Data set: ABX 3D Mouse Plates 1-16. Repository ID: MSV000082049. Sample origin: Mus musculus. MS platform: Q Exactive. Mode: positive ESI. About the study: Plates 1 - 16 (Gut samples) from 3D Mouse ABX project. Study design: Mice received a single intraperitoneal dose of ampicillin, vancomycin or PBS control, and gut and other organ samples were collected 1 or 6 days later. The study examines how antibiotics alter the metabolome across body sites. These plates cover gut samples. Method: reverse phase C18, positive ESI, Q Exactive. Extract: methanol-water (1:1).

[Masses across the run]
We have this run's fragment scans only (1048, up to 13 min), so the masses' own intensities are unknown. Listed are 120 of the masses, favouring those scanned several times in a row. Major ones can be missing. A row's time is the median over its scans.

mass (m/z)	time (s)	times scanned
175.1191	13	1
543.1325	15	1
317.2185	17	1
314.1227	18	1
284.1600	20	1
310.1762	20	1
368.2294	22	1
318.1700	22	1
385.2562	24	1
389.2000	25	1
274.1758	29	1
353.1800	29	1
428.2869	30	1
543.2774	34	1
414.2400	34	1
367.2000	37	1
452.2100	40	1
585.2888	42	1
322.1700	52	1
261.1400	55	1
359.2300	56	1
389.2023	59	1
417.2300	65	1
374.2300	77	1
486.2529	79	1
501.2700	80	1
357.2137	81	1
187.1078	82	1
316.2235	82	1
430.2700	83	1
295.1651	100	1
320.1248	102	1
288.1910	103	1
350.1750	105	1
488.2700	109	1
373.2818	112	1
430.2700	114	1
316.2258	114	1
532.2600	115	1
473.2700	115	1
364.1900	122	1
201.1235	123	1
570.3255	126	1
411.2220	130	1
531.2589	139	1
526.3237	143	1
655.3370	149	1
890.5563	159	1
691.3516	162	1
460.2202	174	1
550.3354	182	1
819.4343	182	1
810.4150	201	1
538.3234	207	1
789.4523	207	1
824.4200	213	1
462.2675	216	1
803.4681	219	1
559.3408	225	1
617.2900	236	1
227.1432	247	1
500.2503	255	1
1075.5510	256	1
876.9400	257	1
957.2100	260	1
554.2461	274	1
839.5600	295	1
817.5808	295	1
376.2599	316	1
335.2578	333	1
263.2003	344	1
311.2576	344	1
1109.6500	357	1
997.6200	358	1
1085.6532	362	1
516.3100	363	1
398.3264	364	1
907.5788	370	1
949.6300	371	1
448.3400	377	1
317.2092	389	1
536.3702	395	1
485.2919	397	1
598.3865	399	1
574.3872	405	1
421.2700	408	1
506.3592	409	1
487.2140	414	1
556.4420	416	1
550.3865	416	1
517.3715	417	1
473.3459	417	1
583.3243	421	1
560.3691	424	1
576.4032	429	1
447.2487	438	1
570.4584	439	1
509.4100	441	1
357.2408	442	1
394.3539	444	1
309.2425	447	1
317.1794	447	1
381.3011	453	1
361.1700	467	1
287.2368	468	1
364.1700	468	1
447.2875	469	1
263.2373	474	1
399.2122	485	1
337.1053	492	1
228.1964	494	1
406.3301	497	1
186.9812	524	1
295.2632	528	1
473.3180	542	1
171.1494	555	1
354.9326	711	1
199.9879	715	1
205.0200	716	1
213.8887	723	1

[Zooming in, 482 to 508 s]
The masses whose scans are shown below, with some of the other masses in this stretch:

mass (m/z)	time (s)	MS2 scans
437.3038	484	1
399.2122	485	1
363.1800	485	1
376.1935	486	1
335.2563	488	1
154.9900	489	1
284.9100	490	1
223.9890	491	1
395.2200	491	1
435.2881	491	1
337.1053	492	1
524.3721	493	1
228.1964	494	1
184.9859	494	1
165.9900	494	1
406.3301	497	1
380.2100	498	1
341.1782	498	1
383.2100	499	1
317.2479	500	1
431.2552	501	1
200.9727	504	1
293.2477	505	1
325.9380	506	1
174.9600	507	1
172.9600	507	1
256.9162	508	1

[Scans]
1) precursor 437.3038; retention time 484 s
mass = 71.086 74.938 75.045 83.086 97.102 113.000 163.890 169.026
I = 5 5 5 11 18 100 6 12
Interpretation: Likely formula C22H45O6P ([M+H]+, ion C22H46O6P+). This scan alone may not settle the call. Confidence 0.74.
Peaks: m/z 169.026 C4H10O5P+ | m/z 113.000 CH6O4P+ | m/z 97.102 C7H13+ | m/z 83.086 C6H11+ | m/z 75.045 C3H7O2+ | m/z 71.086 C5H11+
Possible structures for C22H45O6P [M+H]+ (probability): CCCCCCCCC=CCCCCCCCCOCC(O)COP(=O)(O)OC (in silico) (13%) | other (87%)

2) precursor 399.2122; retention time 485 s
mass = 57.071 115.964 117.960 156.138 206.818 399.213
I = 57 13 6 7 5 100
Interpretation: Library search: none. Formula candidates: C19H31N2O7+ 0.10. Small ions: 57.071 C4H9+.

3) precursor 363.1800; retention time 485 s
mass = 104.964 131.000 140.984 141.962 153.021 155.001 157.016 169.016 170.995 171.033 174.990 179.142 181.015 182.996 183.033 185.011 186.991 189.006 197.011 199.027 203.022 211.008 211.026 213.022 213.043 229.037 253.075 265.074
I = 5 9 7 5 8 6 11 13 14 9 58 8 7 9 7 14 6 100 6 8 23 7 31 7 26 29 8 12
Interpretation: Reads as metal adduct ion. Confidence 0.86.

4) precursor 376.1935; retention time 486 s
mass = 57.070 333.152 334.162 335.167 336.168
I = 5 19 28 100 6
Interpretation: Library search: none. Formula candidates: C21H30NO3S+ 0.15. Small ions: 57.070 C4H9+.

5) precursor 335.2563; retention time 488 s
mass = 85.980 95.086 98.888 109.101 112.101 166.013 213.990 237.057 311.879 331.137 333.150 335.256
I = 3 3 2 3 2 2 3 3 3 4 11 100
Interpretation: Ion formula C19H36NaO3+; adduct and structure open. This ion alone may not settle the call.

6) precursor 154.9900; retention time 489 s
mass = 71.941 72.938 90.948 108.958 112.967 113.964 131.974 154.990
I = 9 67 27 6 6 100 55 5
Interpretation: Reads as inorganic or metal-containing ion. Confidence 0.80.

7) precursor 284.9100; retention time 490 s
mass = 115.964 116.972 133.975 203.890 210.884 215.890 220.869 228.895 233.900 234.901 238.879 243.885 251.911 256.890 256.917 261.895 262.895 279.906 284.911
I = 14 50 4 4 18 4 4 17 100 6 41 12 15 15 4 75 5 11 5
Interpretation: Reads as inorganic or metal-containing ion. Confidence 0.80.

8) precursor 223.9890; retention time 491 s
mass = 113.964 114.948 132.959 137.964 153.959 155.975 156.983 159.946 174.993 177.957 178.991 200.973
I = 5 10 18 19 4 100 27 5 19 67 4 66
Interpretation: Reads as inorganic or metal-containing ion. Confidence 0.80.

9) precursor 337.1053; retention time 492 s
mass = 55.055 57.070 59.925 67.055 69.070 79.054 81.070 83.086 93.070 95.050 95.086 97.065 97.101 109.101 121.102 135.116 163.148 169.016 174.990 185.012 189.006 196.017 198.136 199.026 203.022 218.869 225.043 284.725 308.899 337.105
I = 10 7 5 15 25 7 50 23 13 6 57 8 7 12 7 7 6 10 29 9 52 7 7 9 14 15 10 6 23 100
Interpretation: Likely formula C18H18O5 ([M+Na]+, ion C18H18NaO5+). This scan alone may not settle the call. Confidence 0.76.
Peaks: m/z 337.105 precursor | m/z 121.102 C9H13+ | m/z 109.101 C8H13+ | m/z 97.101 C7H13+ | m/z 97.065 C6H9O+ | m/z 95.086 C7H11+ | m/z 95.050 C6H7O+ | m/z 93.070 C7H9+ | m/z 83.086 C6H11+ | m/z 81.070 C6H9+ | m/z 79.054 C6H7+ | m/z 69.070 C5H9+ | m/z 67.055 C5H7+ | m/z 57.070 C4H9+ | m/z 55.055 C4H7+

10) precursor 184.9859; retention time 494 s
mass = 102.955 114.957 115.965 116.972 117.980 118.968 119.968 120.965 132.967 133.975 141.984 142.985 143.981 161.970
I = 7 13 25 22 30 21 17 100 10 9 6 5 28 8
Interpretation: Reads as inorganic or metal-containing ion. Confidence 0.80.

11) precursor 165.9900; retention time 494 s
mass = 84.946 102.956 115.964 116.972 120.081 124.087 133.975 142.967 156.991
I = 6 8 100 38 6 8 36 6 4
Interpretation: Reads as inorganic or metal-containing ion. Confidence 0.80.

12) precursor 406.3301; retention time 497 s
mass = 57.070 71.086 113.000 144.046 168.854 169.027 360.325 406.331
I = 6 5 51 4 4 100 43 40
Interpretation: Tentative composition C23H45NNaO3+. This scan alone may not settle the call.

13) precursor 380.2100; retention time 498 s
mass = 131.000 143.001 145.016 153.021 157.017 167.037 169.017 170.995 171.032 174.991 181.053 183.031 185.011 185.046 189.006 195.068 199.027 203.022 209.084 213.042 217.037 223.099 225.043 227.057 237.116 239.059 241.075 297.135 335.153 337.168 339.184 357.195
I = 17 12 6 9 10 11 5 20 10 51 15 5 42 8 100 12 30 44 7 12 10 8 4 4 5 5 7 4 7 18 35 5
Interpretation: Reads as metal adduct ion. Confidence 0.87.

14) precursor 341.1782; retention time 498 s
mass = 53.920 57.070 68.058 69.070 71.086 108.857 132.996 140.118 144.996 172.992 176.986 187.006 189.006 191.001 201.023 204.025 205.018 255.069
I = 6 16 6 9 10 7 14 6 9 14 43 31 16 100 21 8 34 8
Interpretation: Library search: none. Formula: undetermined. Small ions: 71.086 C5H11+, 69.070 C5H9+, 57.070 C4H9+.

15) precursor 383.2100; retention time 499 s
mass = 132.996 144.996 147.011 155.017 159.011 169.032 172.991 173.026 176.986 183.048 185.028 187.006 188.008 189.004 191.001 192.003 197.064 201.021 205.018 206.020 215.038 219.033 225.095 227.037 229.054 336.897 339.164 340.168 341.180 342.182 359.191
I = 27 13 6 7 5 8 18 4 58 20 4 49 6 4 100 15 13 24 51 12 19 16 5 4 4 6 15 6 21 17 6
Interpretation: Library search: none. Formula candidates: C17H35O7S+ 0.75. If right, neutral C17H34O7S, [M+H]+. Assuming C17H35O7S+: assigned ions: 205.018 C7H9O5S+, 201.021 C8H9O4S+, 197.064 C10H13O2S+, 191.001 C6H7O5S+, 187.006 C7H7O4S+, 185.028 C8H9O3S+, 183.048 C9H11O2S+, 176.986 C5H5O5S+, 173.026 C7H9O3S+, 172.991 C6H5O4S+, 169.032 C8H9O2S+, 159.011 C6H7O3S+, 155.017 C7H7O2S+, 147.011 C5H7O3S+, 144.996 C5H5O3S+, 132.996 C4H5O3S+.

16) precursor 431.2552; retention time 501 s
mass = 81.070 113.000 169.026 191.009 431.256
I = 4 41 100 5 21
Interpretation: Tentative composition C20H41NaO6P+. This scan alone may not settle the call. Confidence 0.70.
Peaks: m/z 431.256 precursor | m/z 191.009 C4H9NaO5P+ | m/z 81.070 C6H9+

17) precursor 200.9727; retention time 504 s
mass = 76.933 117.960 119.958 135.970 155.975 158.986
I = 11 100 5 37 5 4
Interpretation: Reads as inorganic or metal-containing ion. Confidence 0.80.

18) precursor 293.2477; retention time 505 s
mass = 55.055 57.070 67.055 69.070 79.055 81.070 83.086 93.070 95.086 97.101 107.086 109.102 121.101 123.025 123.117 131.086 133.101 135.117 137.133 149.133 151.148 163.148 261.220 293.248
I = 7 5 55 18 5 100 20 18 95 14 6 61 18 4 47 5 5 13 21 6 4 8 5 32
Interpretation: A weak lead: FA 18:3 methyl ester, C19H32O2, [M+H]+. Confidence 0.58.
Peaks: m/z 293.248 precursor | m/z 163.148 C12H19+ | m/z 151.148 C11H19+ | m/z 149.133 C11H17+ | m/z 137.133 C10H17+ | m/z 135.117 C10H15+ | m/z 133.101 C10H13+ | m/z 131.086 C10H11+ | m/z 123.117 C9H15+ | m/z 121.101 C9H13+ | m/z 109.102 C8H13+ | m/z 107.086 C8H11+ | m/z 97.101 C7H13+ | m/z 95.086 C7H11+ | m/z 93.070 C7H9+ | m/z 83.086 C6H11+ | m/z 81.070 C6H9+ | m/z 79.055 C6H7+ | m/z 69.070 C5H9+ | m/z 67.055 C5H7+ | m/z 57.070 C4H9+ | m/z 55.055 C4H7+

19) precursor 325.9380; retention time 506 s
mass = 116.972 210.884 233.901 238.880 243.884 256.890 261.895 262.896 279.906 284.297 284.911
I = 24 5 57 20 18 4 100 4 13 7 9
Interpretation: Reads as inorganic or metal-containing ion. Confidence 0.80.

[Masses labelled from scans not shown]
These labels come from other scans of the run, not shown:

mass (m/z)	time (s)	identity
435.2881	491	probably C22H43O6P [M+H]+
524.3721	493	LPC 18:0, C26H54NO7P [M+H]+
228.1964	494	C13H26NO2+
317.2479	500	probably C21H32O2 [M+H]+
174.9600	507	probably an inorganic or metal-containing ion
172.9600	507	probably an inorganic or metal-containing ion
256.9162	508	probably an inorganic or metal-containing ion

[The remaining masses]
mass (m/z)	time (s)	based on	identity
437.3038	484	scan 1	probably C22H45O6P [M+H]+
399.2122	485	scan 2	unassigned
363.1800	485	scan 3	probably a metal adduct ion
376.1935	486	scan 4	unassigned
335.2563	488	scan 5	probably C19H36NaO3+
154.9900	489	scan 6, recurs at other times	probably an inorganic or metal-containing ion (perhaps background, or a peak's tail)
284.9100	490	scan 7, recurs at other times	probably an inorganic or metal-containing ion (perhaps background, or a peak's tail)
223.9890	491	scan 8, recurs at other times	probably an inorganic or metal-containing ion (perhaps background, or a peak's tail)
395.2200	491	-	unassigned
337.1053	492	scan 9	probably C18H18O5 [M+Na]+
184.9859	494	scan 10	probably an inorganic or metal-containing ion
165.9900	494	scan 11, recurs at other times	probably an inorganic or metal-containing ion (perhaps background, or a peak's tail)
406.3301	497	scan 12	tentatively C23H45NNaO3+
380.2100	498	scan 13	probably a metal adduct ion
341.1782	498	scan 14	unassigned
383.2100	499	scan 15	unassigned
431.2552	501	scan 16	tentatively C20H41NaO6P+
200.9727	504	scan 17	probably an inorganic or metal-containing ion
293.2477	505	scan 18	tentatively FA 18:3 methyl ester, C19H32O2 [M+H]+
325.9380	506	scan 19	probably an inorganic or metal-containing ion